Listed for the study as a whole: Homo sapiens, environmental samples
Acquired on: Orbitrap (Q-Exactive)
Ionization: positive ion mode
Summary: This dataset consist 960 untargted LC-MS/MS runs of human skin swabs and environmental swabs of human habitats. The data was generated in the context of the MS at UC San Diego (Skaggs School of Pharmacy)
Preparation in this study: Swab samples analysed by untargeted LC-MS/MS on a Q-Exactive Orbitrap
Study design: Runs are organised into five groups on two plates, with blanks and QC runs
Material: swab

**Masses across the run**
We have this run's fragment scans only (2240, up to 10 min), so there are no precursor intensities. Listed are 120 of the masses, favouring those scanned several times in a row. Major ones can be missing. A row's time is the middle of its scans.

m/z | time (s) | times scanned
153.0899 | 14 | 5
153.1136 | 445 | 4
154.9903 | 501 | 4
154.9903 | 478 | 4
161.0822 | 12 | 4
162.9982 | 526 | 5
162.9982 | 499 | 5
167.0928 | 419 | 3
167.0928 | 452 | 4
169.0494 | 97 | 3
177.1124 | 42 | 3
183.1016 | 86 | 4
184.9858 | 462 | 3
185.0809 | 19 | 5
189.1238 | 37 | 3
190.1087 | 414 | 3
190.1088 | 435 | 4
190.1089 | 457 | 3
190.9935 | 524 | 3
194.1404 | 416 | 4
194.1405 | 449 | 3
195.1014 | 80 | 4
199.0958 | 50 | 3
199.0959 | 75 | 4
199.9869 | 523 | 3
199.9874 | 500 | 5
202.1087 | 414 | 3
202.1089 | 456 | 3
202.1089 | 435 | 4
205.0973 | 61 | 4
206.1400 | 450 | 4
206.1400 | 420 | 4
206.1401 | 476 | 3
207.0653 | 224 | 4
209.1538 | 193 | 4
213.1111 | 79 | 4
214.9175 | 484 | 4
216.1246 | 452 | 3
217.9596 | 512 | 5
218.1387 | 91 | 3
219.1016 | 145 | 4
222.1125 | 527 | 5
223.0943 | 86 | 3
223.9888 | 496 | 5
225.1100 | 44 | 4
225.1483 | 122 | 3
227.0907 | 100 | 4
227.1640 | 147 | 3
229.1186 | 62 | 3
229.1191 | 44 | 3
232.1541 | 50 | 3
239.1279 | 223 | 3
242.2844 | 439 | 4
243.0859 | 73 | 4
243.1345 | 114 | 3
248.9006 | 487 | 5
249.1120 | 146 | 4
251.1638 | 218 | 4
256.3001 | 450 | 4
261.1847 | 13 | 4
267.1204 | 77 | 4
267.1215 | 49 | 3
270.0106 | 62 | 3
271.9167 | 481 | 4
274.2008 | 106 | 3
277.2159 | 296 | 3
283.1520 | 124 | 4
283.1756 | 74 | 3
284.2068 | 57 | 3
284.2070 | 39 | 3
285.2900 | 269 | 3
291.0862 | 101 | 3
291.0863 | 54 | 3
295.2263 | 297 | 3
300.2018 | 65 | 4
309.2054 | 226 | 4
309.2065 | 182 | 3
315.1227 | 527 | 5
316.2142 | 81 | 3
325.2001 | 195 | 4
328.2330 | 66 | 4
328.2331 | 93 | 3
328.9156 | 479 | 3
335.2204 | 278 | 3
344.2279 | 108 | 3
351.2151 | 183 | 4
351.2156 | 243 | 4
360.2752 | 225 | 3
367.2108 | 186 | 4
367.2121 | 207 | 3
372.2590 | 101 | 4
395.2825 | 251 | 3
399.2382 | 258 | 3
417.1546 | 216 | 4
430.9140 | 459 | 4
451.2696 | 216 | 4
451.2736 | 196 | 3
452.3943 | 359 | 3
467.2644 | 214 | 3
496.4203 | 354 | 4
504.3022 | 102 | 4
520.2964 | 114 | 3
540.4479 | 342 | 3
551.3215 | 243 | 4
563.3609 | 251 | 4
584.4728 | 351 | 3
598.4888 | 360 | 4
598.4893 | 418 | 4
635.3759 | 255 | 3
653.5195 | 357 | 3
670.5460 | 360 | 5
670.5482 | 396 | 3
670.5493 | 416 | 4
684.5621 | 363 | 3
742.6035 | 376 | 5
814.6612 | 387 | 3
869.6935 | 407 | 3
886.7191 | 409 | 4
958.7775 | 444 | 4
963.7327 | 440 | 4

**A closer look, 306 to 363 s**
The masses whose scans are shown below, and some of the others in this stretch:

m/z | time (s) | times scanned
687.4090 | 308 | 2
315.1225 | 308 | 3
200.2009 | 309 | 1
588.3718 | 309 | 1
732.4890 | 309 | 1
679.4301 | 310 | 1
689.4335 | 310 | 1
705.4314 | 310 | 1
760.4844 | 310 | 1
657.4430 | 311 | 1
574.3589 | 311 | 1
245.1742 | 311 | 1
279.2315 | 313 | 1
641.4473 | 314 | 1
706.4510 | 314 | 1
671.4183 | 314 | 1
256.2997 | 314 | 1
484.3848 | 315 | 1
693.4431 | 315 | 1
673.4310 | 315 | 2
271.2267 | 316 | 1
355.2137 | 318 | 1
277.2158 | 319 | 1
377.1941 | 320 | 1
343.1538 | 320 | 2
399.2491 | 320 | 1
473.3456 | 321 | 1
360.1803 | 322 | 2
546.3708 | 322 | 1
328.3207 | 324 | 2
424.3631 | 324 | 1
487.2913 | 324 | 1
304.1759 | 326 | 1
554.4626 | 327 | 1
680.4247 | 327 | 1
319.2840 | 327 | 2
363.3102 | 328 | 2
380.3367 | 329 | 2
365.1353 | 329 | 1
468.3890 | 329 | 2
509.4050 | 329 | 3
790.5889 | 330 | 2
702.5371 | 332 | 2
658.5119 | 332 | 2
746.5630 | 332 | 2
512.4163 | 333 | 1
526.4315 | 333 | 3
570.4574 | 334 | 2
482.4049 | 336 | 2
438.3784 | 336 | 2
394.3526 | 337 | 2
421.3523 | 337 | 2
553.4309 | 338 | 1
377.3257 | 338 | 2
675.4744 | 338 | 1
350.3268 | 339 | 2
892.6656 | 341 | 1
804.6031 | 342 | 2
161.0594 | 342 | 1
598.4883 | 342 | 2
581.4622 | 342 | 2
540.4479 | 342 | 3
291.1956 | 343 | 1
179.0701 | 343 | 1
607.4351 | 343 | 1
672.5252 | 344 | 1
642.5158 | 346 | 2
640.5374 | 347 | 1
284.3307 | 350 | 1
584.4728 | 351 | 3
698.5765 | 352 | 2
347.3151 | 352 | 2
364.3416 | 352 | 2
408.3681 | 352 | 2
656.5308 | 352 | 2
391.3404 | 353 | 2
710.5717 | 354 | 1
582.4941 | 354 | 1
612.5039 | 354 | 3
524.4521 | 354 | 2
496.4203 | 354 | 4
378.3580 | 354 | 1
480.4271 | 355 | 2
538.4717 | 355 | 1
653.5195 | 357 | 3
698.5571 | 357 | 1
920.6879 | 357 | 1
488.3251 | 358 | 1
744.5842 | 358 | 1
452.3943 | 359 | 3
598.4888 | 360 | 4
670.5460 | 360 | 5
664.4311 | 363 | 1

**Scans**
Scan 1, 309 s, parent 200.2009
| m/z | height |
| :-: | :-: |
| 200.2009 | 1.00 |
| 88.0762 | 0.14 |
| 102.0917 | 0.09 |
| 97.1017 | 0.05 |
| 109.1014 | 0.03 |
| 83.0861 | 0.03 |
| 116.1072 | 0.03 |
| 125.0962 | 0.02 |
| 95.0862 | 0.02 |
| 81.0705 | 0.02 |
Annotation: [M+H]+ of C12H25NO; probably Dodecanamide, CCCCCCCCCCCC(N)=O or a near isomer. (p = 0.72).
Assigned peaks:
- 200.2009 = C12H26NO+ (precursor)
- 116.1072 = C6H14NO+ loss of C6H12
- 109.1014 = C8H13+
- 102.0917 = C5H12NO+ loss of C7H14
- 97.1017 = C7H13+ loss of C5H13NO
- 95.0862 = C7H11+
- 88.0762 = C4H10NO+ loss of C8H16
- 83.0861 = C6H11+ loss of C6H15NO
- 81.0705 = C6H9+

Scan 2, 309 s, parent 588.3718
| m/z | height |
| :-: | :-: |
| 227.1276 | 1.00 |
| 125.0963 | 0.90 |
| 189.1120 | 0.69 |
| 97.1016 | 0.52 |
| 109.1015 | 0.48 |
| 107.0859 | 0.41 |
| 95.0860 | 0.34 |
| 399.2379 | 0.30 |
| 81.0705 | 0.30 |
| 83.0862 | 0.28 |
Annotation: Best ion formula, uncertain: C30H54NO10+. This spectrum alone may not be enough to confirm it. (p = 0.64).
Assigned peaks:
- 399.2379 = C21H35O7+ loss of C9H19NO3
- 227.1276 = C12H19O4+
- 189.1120 = C9H17O4+
- 125.0963 = C8H13O+
- 109.1015 = C8H13+
- 107.0859 = C8H11+
- 97.1016 = C7H13+
- 95.0860 = C7H11+
- 83.0862 = C6H11+
- 81.0705 = C6H9+
Possible structures for C30H50O10 [M+NH4]+ (probability):
- CC(O)CC1CCC(C(C)C(=O)OC(C)CC2CCC(C(C)C(=O)OC(C)CC3CCC(C(C)C(=O)O)O3)O2)O1 (in silico) 12%
- other 88%

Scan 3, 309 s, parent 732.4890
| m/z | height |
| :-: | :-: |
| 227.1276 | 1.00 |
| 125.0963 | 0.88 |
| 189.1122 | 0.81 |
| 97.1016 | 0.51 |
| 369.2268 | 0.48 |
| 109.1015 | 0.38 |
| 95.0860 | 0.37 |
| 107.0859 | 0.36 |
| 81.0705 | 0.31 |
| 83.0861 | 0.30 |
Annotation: Formula candidates: C38H70NO12+, score 0.65. If C38H70NO12+: assigned product ions: 369.2268 C20H33O6+, 227.1276 C12H19O4+, 189.1122 C9H17O4+, 125.0963 C8H13O+, 109.1015 C8H13+, 107.0859 C8H11+, 97.1016 C7H13+, 95.0860 C7H11+, 83.0861 C6H11+, 81.0705 C6H9+. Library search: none.

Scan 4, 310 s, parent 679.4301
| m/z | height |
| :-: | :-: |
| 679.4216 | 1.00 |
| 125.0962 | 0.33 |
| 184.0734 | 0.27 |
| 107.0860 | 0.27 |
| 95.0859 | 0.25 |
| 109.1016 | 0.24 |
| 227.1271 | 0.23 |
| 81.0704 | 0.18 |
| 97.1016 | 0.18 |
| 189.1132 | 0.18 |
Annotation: Low-mass fragments fit 125.0962 C8H13O+, 109.1016 C8H13+, 107.0860 C8H11+, 97.1016 C7H13+, 95.0859 C7H11+, 81.0704 C6H9+. No confident formula. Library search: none.

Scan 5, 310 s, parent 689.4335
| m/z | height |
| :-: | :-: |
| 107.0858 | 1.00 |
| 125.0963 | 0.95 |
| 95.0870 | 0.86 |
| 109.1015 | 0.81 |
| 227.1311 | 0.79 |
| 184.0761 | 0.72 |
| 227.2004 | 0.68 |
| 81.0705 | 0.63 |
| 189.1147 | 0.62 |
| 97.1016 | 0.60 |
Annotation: Low-mass fragments fit 125.0963 C8H13O+, 109.1015 C8H13+, 107.0858 C8H11+, 97.1016 C7H13+, 81.0705 C6H9+. No confident formula. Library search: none.

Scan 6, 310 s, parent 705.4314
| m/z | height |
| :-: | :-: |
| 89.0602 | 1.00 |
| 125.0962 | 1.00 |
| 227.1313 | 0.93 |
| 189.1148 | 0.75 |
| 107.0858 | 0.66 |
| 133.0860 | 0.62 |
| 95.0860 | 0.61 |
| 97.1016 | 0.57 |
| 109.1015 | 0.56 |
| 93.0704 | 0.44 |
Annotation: Low-mass fragments fit 133.0860 C6H13O3+, 125.0962 C8H13O+, 109.1015 C8H13+, 107.0858 C8H11+, 97.1016 C7H13+, 95.0860 C7H11+, 93.0704 C7H9+, 89.0602 C4H9O2+. Often a marker: 133.0860 (polyethylene glycol unit), 89.0602 (polyethylene glycol unit); isomers are possible. Formula candidates: C38H61N2O10+, score 0.22. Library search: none.

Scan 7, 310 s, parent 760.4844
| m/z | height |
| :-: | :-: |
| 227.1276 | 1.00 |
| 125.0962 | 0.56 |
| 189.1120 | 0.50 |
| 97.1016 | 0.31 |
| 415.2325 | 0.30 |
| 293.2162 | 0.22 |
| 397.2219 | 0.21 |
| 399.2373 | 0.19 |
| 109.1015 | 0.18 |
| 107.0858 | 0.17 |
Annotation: C39H70NO13+; most likely C39H66O13 as [M+NH4]+. No structure assigned. (p = 0.87).
Assigned peaks:
- 415.2325 = C21H35O8+
- 399.2373 = C21H35O7+
- 397.2219 = C21H33O7+
- 227.1276 = C12H19O4+
- 189.1120 = C9H17O4+
- 125.0962 = C8H13O+
- 109.1015 = C8H13+
- 107.0858 = C8H11+
- 97.1016 = C7H13+

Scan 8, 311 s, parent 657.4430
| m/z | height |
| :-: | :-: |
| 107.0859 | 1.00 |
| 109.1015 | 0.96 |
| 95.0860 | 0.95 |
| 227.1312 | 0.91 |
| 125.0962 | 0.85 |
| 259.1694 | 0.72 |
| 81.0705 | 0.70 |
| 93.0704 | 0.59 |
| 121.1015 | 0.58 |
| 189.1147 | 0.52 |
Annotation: Tentatively CCCCCCCCCC(=O)OCCOCCOCCOCCOCCOCCOCCOCCOCCOCCOCCO (C32H64O13, [M+H]+). A better scan would help confirm this. (p = 0.61).
Assigned peaks:
- 259.1694 = C17H23O2+
- 125.0962 = C8H13O+
- 121.1015 = C9H13+
- 109.1015 = C8H13+
- 107.0859 = C8H11+
- 95.0860 = C7H11+
- 93.0704 = C7H9+
- 81.0705 = C6H9+
Possible structures for C32H64O13 [M+H]+ (probability):
- CCCCCCCCCC(=O)OCCOCCOCCOCCOCCOCCOCCOCCOCCOCCOCCO 61%
- other 39%

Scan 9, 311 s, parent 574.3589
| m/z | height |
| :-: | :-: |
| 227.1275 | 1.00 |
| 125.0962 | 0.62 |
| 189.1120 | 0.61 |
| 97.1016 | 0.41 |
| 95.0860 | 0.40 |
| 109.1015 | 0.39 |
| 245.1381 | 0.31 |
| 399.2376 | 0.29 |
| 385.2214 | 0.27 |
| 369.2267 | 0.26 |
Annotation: Formula candidates: C29H52NO10+, score 0.81. If C29H52NO10+: assigned ions: 399.2376 C21H35O7+, 385.2214 C20H33O7+, 369.2267 C20H33O6+, 245.1381 C12H21O5+, 227.1275 C12H19O4+, 189.1120 C9H17O4+, 125.0962 C8H13O+, 109.1015 C8H13+, 97.1016 C7H13+, 95.0860 C7H11+. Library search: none.

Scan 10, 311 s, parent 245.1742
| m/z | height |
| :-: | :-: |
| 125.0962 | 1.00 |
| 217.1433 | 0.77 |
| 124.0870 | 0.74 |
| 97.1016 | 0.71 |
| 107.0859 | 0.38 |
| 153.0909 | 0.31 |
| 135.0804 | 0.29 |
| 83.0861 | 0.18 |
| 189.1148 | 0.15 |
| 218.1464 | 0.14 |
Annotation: Likely Diethyl azelate, CCOC(=O)CCCCCCCC(=O)OCC (C13H24O4, [M+H]+). (p = 0.78). Likely class: Fatty Acyls.
Assigned peaks:
- 217.1433 = C11H21O4+ loss of C2H4
- 125.0962 = C8H13O+ loss of C5H12O3
- 107.0859 = C8H11+
- 97.1016 = C7H13+ loss of C6H12O4
- 83.0861 = C6H11+ loss of C7H14O4
Possible structures for C13H24O4 [M+H]+ (probability):
- Diethyl azelate, CCOC(=O)CCCCCCCC(=O)OCC 78%
- other 22%

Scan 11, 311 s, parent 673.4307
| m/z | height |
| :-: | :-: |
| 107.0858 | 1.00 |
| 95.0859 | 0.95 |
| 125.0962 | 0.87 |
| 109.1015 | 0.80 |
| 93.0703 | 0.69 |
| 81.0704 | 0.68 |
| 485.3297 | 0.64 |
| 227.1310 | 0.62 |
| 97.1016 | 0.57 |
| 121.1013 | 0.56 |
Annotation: Low-mass fragments fit 125.0962 C8H13O+, 121.1013 C9H13+, 109.1015 C8H13+, 107.0858 C8H11+, 97.1016 C7H13+, 95.0859 C7H11+, 93.0703 C7H9+, 81.0704 C6H9+. No confident formula. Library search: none.

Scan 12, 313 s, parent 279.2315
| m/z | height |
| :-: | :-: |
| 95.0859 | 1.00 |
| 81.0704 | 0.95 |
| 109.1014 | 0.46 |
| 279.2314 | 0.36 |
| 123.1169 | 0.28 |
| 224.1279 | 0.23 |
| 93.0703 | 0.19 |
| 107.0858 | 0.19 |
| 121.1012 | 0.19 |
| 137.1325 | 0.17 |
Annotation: Likely the lipid FA 18:3 (C18H30O2, [M+H]+). (p = 0.81).
Assigned peaks:
- 279.2314 = C18H31O2+ (precursor)
- 137.1325 = C10H17+ loss of C8H14O2
- 123.1169 = C9H15+ loss of C9H16O2
- 121.1012 = C9H13+ loss of C9H18O2
- 109.1014 = C8H13+ loss of C10H18O2
- 107.0858 = C8H11+ loss of C10H20O2
- 95.0859 = C7H11+ loss of C11H20O2
- 93.0703 = C7H9+ loss of C11H22O2
- 81.0704 = C6H9+ loss of C12H22O2

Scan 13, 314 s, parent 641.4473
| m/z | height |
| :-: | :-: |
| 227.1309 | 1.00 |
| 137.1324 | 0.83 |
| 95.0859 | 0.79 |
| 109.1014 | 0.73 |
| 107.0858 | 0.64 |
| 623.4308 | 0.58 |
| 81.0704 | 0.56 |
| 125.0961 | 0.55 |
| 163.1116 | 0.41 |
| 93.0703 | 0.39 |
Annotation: Best ion formula, uncertain: C32H65O12+. A better scan would help confirm this. (p = 0.84).
Assigned peaks:
- 163.1116 = C11H15O+
- 137.1324 = C10H17+
- 125.0961 = C8H13O+
- 109.1014 = C8H13+
- 107.0858 = C8H11+
- 95.0859 = C7H11+
- 93.0703 = C7H9+
- 81.0704 = C6H9+

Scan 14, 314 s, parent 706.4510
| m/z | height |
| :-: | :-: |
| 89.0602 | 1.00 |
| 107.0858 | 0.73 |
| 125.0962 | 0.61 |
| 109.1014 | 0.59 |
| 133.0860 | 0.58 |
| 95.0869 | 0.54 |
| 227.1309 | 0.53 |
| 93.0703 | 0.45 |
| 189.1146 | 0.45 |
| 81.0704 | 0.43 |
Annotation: Low-mass fragments fit 133.0860 C6H13O3+, 125.0962 C8H13O+, 109.1014 C8H13+, 107.0858 C8H11+, 93.0703 C7H9+, 89.0602 C4H9O2+, 81.0704 C6H9+. Often a marker: 133.0860 (polyethylene glycol unit), 89.0602 (polyethylene glycol unit); isomers are possible. No confident formula. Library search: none.

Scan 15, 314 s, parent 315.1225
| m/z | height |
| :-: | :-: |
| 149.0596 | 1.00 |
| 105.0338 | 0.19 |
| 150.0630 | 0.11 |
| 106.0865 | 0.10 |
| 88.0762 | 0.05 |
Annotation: [M+H]+ of C18H18O5; probably Diethylene glycol dibenzoate, O=C(OCCOCCOC(=O)c1ccccc1)c1ccccc1 or a near isomer. (p = 0.88).
Assigned peaks:
- 149.0596 = C9H9O2+ loss of C9H10O3
- 105.0338 = C7H5O+
Possible structures for C18H18O5 [M+H]+ (probability):
- Diethylene glycol dibenzoate, O=C(OCCOCCOC(=O)c1ccccc1)c1ccccc1 42%
- other 58%

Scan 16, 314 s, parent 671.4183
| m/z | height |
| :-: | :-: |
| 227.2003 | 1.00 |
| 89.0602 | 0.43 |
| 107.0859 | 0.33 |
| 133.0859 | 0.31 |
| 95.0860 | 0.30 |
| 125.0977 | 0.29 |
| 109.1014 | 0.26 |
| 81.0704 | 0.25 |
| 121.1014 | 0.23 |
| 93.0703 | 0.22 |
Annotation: Low-mass fragments fit 133.0859 C6H13O3+, 121.1014 C9H13+, 109.1014 C8H13+, 107.0859 C8H11+, 95.0860 C7H11+, 93.0703 C7H9+, 89.0602 C4H9O2+, 81.0704 C6H9+. Often a marker: 133.0859 (polyethylene glycol unit), 89.0602 (polyethylene glycol unit); isomers are possible. No confident formula. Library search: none.

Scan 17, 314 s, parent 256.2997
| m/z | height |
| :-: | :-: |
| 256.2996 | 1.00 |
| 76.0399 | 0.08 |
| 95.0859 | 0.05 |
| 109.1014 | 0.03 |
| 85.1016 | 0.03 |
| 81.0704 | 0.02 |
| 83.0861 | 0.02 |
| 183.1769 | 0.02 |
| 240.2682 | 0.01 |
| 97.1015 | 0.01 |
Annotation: The ion is C17H38N+.

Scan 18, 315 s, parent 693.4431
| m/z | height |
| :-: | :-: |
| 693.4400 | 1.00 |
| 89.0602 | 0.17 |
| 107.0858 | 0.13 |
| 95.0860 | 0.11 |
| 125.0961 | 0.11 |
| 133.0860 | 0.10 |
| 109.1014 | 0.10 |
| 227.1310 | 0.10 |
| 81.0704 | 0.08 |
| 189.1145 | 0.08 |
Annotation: Low-mass fragments fit 133.0860 C6H13O3+, 125.0961 C8H13O+, 109.1014 C8H13+, 107.0858 C8H11+, 95.0860 C7H11+, 89.0602 C4H9O2+, 81.0704 C6H9+. Often a marker: 133.0860 (polyethylene glycol unit), 89.0602 (polyethylene glycol unit); isomers are possible. No confident formula. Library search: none.

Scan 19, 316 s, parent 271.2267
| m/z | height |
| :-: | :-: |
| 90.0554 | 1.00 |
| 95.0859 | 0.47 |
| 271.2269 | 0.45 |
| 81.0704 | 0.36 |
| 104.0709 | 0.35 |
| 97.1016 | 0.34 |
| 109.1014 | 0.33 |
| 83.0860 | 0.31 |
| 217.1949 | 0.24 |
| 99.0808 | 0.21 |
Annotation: C16H31O3+; most likely C16H30O3 as [M+H]+. No structure assigned. (p = 0.86).
Assigned peaks:
- 271.2269 = C16H31O3+ (precursor)
- 217.1949 = C16H25+ loss of 3 H2O
- 109.1014 = C8H13+ loss of C8H18O3
- 99.0808 = C6H11O+ loss of C10H20O2
- 97.1016 = C7H13+ loss of C9H18O3
- 95.0859 = C7H11+ loss of C9H20O3
- 83.0860 = C6H11+ loss of C10H20O3
- 81.0704 = C6H9+ loss of C10H22O3

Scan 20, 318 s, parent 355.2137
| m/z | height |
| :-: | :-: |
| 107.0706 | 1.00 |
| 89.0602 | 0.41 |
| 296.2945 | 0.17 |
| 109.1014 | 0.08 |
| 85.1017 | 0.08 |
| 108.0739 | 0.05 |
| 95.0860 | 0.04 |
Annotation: Tentatively 2-(2-dodecoxyethoxy)ethyl hydrogen sulfate, CCCCCCCCCCCCOCCOCCOS(=O)(=O)O or a related isomer (C16H34O6S, [M+H]+). (p = 0.55).
Assigned peaks:
- 109.1014 = C8H13+
- 107.0706 = C4H11O3+
- 95.0860 = C7H11+
- 89.0602 = C4H9O2+
- 85.1017 = C6H13+

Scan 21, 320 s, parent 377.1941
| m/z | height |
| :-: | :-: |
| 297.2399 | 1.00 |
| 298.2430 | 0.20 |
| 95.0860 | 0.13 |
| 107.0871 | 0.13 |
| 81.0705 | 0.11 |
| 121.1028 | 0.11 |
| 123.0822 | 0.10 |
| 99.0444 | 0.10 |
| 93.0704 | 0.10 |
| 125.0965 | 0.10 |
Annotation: Comes out with scan 20, and together they fit one molecule, C16H34O6S, as [M+H]+ there and [M+Na]+ here. From this scan alone: Best ion formula, uncertain: C19H30NaO6+. Some main peaks are unassigned, so the spectrum may be mixed.

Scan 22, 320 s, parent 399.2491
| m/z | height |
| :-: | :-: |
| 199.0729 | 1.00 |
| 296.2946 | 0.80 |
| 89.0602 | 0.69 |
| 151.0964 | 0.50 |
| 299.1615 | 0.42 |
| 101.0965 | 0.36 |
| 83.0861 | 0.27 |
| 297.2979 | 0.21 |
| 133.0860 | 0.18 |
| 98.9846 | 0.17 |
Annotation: Tentatively Tri(butoxyethyl)phosphate, CCCCOCCOP(=O)(OCCOCCCC)OCCOCCCC or a related isomer (C18H39O7P, [M+H]+). A better scan would help confirm this. (p = 0.69).
Assigned peaks:
- 299.1615 = C12H28O6P+ loss of C6H12O
- 199.0729 = C6H16O5P+
- 151.0964 = C6H15O4+
- 133.0860 = C6H13O3+
- 101.0965 = C6H13O+
- 98.9846 = H4O4P+
- 89.0602 = C4H9O2+
- 83.0861 = C6H11+
Possible structures for C18H39O7P [M+H]+ (probability):
- Tri(butoxyethyl)phosphate, CCCCOCCOP(=O)(OCCOCCCC)OCCOCCCC 31%
- other 69%

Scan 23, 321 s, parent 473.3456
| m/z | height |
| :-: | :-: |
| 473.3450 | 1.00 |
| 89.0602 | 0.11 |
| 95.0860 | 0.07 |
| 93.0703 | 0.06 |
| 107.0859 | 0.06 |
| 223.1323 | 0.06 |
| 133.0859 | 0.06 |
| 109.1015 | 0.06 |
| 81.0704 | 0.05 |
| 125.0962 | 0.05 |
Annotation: C24H50NaO7+; most likely C24H50O7 as [M+Na]+. No structure assigned. This ion alone may not settle the call. (p = 0.75).
Assigned peaks:
- 473.3450 = C24H50NaO7+ (precursor)
- 223.1323 = C13H19O3+
- 125.0962 = C8H13O+
- 109.1015 = C8H13+
- 107.0859 = C8H11+
- 95.0860 = C7H11+
- 93.0703 = C7H9+
- 81.0704 = C6H9+

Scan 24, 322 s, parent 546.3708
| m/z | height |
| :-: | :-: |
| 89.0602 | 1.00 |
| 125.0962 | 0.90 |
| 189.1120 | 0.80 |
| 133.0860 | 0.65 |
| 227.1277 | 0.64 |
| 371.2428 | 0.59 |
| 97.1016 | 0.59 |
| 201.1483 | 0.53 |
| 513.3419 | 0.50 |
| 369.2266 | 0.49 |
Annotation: Low-mass fragments fit 133.0860 C6H13O3+, 125.0962 C8H13O+, 97.1016 C7H13+, 89.0602 C4H9O2+. Often a marker: 133.0860 (polyethylene glycol unit), 89.0602 (polyethylene glycol unit); isomers are possible. No confident formula. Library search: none.

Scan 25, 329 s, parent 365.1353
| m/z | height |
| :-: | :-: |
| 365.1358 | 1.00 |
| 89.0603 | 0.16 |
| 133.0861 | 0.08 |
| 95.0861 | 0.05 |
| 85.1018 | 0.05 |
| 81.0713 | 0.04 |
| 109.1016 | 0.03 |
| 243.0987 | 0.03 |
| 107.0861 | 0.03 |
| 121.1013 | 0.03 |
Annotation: C20H22NaO5+; most likely C20H22O5 as [M+Na]+. No structure assigned. (p = 0.92).
Assigned peaks:
- 365.1358 = C20H22NaO5+ (precursor)
- 243.0987 = C13H16NaO3+ loss of C7H6O2
- 121.1013 = C9H13+
- 109.1016 = C8H13+
- 107.0861 = C8H11+
- 95.0861 = C7H11+
- 85.1018 = C6H13+

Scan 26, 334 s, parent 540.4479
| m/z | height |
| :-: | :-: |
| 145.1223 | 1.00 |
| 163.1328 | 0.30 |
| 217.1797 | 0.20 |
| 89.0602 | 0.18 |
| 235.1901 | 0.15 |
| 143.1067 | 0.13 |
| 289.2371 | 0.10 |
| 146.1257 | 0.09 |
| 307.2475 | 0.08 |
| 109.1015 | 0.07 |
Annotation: C28H62NO8+; most likely C28H58O8 as [M+NH4]+. No structure assigned. (p = 0.93).
Assigned peaks:
- 307.2475 = C16H35O5+
- 289.2371 = C16H33O4+
- 235.1901 = C12H27O4+
- 217.1797 = C12H25O3+
- 163.1328 = C8H19O3+
- 145.1223 = C8H17O2+
- 143.1067 = C8H15O2+
- 109.1015 = C8H13+
Possible structures for C28H58O8 [M+NH4]+ (probability):
- Poly THF n7, OCCCCOCCCCOCCCCOCCCCOCCCCOCCCCOCCCCO 23%
- other 77%

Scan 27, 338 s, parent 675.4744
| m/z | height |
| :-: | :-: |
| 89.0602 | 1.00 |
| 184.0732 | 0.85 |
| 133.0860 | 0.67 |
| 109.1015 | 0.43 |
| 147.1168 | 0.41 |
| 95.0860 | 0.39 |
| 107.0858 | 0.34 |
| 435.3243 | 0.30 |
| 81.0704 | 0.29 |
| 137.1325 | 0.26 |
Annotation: Low-mass fragments fit 147.1168 C11H15+, 137.1325 C10H17+, 133.0860 C6H13O3+, 109.1015 C8H13+, 107.0858 C8H11+, 95.0860 C7H11+, 89.0602 C4H9O2+, 81.0704 C6H9+. Often a marker: 133.0860 (polyethylene glycol unit), 89.0602 (polyethylene glycol unit); isomers are possible. No confident formula. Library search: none.

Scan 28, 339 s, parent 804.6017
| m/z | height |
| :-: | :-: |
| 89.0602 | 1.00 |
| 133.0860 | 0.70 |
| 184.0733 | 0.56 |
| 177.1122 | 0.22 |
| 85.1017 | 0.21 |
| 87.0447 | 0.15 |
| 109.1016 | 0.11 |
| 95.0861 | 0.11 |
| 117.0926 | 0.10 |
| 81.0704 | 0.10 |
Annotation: Low-mass fragments fit 133.0860 C6H13O3+, 109.1016 C8H13+, 95.0861 C7H11+, 89.0602 C4H9O2+, 87.0447 C4H7O2+, 85.1017 C6H13+, 81.0704 C6H9+. Often a marker: 133.0860 (polyethylene glycol unit), 89.0602 (polyethylene glycol unit); isomers are possible. No confident formula. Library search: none.

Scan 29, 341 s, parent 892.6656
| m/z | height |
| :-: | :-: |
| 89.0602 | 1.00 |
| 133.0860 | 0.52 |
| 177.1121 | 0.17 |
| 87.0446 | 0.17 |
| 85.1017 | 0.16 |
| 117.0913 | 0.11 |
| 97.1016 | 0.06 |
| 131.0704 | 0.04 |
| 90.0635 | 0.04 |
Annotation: Low-mass fragments fit 133.0860 C6H13O3+, 117.0913 C6H13O2+, 97.1016 C7H13+, 89.0602 C4H9O2+, 87.0446 C4H7O2+, 85.1017 C6H13+. Often a marker: 133.0860 (polyethylene glycol unit), 89.0602 (polyethylene glycol unit); isomers are possible. No confident formula. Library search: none.

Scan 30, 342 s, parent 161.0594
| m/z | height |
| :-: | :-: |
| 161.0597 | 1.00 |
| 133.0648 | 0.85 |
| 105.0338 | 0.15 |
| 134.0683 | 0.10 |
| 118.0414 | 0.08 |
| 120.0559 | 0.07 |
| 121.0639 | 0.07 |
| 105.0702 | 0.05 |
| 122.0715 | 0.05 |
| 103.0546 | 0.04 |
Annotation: The ion is C10H9O2+. May be an in-source fragment. (p = 0.99).
Assigned peaks:
- 161.0597 = C10H9O2+ (precursor)
- 133.0648 = C9H9O+ loss of CO
- 105.0702 = C8H9+ loss of C2O2
- 105.0338 = C7H5O+ loss of C3H4O
- 103.0546 = C8H7+ loss of C2H2O2

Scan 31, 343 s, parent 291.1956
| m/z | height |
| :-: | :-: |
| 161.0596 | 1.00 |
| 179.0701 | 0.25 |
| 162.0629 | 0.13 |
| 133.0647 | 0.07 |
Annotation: [M+H]+ of Octinoxate (C18H26O3); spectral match. CCCCC(CC)COC(=O)C=Cc1ccc(OC)cc1.
Assigned peaks:
- 179.0701 = C10H11O3+ (piece *OC(=O)C=Cc1ccc(OC)cc1)
- 161.0596 = C10H9O2+ (piece *C(=O)C=Cc1ccc(OC)cc1)
- 133.0647 = C9H9O+ (piece *C=Cc1ccc(OC)cc1)

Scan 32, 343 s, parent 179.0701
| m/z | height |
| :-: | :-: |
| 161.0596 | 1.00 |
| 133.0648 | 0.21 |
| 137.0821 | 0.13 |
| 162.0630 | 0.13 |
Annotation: The ion is C10H11O3+. May be an in-source fragment. (p = 0.94).
Assigned peaks:
- 161.0596 = C10H9O2+ loss of H2O
- 133.0648 = C9H9O+ loss of CH2O2

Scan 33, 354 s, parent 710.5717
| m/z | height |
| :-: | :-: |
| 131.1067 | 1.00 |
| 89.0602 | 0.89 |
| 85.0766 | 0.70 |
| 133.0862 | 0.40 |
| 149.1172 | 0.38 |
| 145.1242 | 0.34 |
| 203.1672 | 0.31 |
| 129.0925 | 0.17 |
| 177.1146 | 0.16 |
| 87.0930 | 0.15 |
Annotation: Best ion formula, uncertain: C45H76NO5+. (p = 0.57).
Assigned peaks:
- 203.1672 = C14H21N+•
- 149.1172 = C7H17O3+
- 131.1067 = C7H15O2+

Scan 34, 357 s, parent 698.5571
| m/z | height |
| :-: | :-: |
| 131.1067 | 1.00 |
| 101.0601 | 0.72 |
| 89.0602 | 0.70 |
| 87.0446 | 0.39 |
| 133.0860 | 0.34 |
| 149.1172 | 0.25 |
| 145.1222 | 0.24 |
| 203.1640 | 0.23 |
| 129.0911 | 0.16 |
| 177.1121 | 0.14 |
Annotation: Formula candidates: C40H76NO8+, score 0.88. Top candidate: [M+H]+ of C40H75NO8. If C40H76NO8+: assigned ions: 203.1640 C11H23O3+, 149.1172 C7H17O3+, 145.1222 C8H17O2+, 131.1067 C7H15O2+, 129.0911 C7H13O2+, 101.0601 C5H9O2+, 87.0446 C4H7O2+. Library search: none.

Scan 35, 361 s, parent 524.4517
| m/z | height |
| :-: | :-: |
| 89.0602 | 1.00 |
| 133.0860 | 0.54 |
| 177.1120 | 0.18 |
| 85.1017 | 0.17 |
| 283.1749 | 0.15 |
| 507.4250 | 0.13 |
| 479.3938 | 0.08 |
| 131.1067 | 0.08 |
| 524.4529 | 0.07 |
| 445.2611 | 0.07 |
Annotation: Tentatively CCCCCCCCCCCCCCCCOCCOCCOCCOCCOCCOCCO or a related isomer (C28H58O7, [M+NH4]+). (p = 0.57). Likely class: Organooxygen compounds.
Assigned peaks:
- 524.4529 = C28H62NO7+ (precursor)
- 507.4250 = C28H59O7+ loss of NH3
- 479.3938 = C26H55O7+ loss of C2H7N
- 283.1749 = C12H27O7+
- 131.1067 = C7H15O2+
- 85.1017 = C6H13+

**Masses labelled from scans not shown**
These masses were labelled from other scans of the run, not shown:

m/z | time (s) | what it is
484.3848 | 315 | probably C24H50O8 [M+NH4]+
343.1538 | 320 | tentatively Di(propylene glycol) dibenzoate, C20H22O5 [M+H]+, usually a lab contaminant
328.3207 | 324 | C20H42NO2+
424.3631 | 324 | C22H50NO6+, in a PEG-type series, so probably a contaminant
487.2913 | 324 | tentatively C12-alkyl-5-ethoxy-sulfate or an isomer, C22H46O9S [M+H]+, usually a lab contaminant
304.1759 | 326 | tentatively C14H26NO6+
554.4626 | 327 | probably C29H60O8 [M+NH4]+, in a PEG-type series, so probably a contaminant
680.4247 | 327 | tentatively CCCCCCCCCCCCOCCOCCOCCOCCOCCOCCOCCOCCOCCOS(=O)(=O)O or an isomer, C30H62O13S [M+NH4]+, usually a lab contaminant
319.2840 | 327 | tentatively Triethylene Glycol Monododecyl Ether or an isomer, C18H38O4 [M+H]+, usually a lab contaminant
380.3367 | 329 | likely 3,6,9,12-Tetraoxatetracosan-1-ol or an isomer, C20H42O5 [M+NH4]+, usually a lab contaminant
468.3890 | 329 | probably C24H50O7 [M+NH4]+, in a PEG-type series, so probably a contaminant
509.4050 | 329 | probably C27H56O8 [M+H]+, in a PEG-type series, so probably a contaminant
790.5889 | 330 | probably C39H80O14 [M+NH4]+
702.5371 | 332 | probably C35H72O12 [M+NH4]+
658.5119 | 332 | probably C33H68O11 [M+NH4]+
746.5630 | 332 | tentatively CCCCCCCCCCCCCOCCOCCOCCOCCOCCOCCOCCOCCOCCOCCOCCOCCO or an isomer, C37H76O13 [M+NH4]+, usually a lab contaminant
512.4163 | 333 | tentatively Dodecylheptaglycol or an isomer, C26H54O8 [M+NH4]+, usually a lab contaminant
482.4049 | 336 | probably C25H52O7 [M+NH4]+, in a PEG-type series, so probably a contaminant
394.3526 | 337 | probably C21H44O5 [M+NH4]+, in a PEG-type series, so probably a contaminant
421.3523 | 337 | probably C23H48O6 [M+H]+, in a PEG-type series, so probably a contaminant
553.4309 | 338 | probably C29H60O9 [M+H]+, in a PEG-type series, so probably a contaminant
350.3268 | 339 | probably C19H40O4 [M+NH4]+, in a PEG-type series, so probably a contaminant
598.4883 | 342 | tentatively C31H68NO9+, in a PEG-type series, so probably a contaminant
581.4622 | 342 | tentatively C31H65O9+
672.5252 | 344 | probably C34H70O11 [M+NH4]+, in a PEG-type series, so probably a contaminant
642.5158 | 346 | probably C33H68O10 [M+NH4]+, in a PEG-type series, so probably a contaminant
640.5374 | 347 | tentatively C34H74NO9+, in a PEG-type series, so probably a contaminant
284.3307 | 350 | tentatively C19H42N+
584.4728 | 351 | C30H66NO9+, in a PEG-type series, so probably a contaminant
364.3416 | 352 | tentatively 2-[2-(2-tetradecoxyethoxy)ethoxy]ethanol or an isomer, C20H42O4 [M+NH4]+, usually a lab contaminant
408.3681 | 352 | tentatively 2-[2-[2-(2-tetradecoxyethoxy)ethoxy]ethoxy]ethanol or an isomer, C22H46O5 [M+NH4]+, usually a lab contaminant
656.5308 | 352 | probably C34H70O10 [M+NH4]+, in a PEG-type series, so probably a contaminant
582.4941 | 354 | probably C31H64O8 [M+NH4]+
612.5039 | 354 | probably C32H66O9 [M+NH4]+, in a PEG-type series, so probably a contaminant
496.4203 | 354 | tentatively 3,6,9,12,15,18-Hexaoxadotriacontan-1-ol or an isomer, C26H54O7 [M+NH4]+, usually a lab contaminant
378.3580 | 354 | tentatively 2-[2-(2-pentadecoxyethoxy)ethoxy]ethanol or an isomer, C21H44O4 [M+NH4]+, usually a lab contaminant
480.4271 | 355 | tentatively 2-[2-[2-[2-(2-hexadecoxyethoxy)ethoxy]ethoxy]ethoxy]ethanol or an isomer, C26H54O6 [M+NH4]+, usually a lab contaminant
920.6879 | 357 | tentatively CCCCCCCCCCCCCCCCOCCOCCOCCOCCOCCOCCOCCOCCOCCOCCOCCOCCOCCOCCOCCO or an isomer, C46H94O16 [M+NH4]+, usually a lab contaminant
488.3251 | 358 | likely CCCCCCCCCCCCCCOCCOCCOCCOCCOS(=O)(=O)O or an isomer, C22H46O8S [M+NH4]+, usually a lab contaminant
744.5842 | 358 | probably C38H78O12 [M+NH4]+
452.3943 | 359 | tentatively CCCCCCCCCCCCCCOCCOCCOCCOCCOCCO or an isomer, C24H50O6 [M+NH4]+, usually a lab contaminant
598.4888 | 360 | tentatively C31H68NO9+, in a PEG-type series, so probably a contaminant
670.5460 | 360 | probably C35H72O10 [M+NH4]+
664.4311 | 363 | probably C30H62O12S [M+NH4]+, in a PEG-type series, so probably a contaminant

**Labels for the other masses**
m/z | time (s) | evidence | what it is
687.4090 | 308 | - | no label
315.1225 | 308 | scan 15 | likely Diethylene glycol dibenzoate or an isomer, C18H18O5 [M+H]+, usually a lab contaminant
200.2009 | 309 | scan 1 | likely Dodecanamide or an isomer, C12H25NO [M+H]+, usually a lab contaminant
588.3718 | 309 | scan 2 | tentatively C30H54NO10+
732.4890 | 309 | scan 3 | no label
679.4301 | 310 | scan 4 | no label
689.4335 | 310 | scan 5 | no label
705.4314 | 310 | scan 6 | no label
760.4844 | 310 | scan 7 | probably C39H66O13 [M+NH4]+
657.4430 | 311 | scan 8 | tentatively CCCCCCCCCC(=O)OCCOCCOCCOCCOCCOCCOCCOCCOCCOCCOCCO, C32H64O13 [M+H]+, usually a lab contaminant
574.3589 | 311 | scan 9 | no label
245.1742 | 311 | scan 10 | likely Diethyl azelate, C13H24O4 [M+H]+, usually a lab contaminant
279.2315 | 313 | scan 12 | likely FA 18:3, C18H30O2 [M+H]+
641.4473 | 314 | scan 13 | tentatively C32H65O12+
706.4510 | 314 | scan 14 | no label
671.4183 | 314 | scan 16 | no label
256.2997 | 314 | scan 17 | probably C17H38N+
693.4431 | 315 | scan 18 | no label
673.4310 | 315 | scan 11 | no label
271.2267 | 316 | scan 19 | probably C16H30O3 [M+H]+
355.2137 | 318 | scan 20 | tentatively 2-(2-dodecoxyethoxy)ethyl hydrogen sulfate or an isomer, C16H34O6S [M+H]+, usually a lab contaminant
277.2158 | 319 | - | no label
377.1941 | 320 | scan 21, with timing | tentatively C19H30NaO6+ (the spectrum may be mixed), though it may just be [M+Na]+ of the molecule that gives 355.2137 (tentatively 2-(2-dodecoxyethoxy)ethyl hydrogen sulfate or an isomer), usually a lab contaminant
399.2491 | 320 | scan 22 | tentatively Tri(butoxyethyl)phosphate or an isomer, C18H39O7P [M+H]+, usually a lab contaminant
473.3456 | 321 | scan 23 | probably C24H50O7 [M+Na]+
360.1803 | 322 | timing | probably [M+NH4]+ of the molecule that gives 343.1538 (tentatively Di(propylene glycol) dibenzoate), usually a lab contaminant
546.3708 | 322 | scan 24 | no label
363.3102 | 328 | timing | probably [M+H]+ of the molecule that gives 380.3367 (likely 3,6,9,12-Tetraoxatetracosan-1-ol or an isomer), usually a lab contaminant
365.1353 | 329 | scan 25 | probably C20H22O5 [M+Na]+
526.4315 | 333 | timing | probably [M+NH4]+ of the molecule that gives 509.4050 (C27H56O8), in a PEG-type series, so probably a contaminant
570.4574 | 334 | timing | probably [M+NH4]+ of the molecule that gives 553.4309 (C29H60O9), in a PEG-type series, so probably a contaminant
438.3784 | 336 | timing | probably [M+NH4]+ of the molecule that gives 421.3523 (C23H48O6), in a PEG-type series, so probably a contaminant
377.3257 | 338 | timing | probably [M+H]+ of the molecule that gives 394.3526 (C21H44O5), in a PEG-type series, so probably a contaminant
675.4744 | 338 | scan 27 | no label
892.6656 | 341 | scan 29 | no label
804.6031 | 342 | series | likely a PEG-type polymer or detergent, in a series with steps of C2H4O
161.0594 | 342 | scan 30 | C10H9O2+
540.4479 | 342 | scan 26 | probably C28H58O8 [M+NH4]+, in a PEG-type series, so probably a contaminant
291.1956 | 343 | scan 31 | putatively Octinoxate, C18H26O3 [M+H]+, usually a lab contaminant
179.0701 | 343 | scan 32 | probably C10H11O3+
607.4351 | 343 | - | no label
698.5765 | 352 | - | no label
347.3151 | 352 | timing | probably [M+H]+ of the molecule that gives 364.3416 (tentatively 2-[2-(2-tetradecoxyethoxy)ethoxy]ethanol or an isomer), usually a lab contaminant
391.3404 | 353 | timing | probably [M+H]+ of the molecule that gives 408.3681 (C22H46O5), usually a lab contaminant
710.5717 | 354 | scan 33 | tentatively C45H76NO5+
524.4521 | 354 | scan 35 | tentatively CCCCCCCCCCCCCCCCOCCOCCOCCOCCOCCOCCO or an isomer, C28H58O7 [M+NH4]+, usually a lab contaminant
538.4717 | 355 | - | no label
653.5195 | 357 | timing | probably [M+H]+ of the molecule that gives 670.5460 (C35H72O10)
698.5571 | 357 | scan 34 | no label

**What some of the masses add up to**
- At 320 s, 2 masses probably come from one molecule, tentatively Di(propylene glycol) dibenzoate (C20H22O5), usually a lab contaminant: 343.1538 [M+H]+ and 360.1803 [M+NH4]+.
- At 329 s, 2 masses probably come from one molecule, likely 3,6,9,12-Tetraoxatetracosan-1-ol or an isomer (C20H42O5), usually a lab contaminant: 380.3367 [M+NH4]+ and 363.3102 [M+H]+.
- At 329 s, 2 masses probably come from one molecule, C27H56O8, in a PEG-type series, so probably a contaminant: 509.4050 [M+H]+ and 526.4315 [M+NH4]+.
- At 337 s, 2 masses probably come from one molecule, C21H44O5, in a PEG-type series, so probably a contaminant: 394.3526 [M+NH4]+ and 377.3257 [M+H]+.
- At 337 s, 2 masses probably come from one molecule, C23H48O6, in a PEG-type series, so probably a contaminant: 421.3523 [M+H]+ and 438.3784 [M+NH4]+.
- At 338 s, 2 masses probably come from one molecule, C29H60O9, in a PEG-type series, so probably a contaminant: 553.4309 [M+H]+ and 570.4574 [M+NH4]+.
- At 352 s, 2 masses probably come from one molecule, tentatively 2-[2-(2-tetradecoxyethoxy)ethoxy]ethanol or an isomer (C20H42O4), usually a lab contaminant: 364.3416 [M+NH4]+ and 347.3151 [M+H]+.
- At 352 s, 2 masses probably come from one molecule, tentatively 2-[2-[2-(2-tetradecoxyethoxy)ethoxy]ethoxy]ethanol or an isomer (C22H46O5), usually a lab contaminant: 408.3681 [M+NH4]+ and 391.3404 [M+H]+.
- At 360 s, 2 masses probably come from one molecule, C35H72O10: 670.5460 [M+NH4]+ and 653.5195 [M+H]+.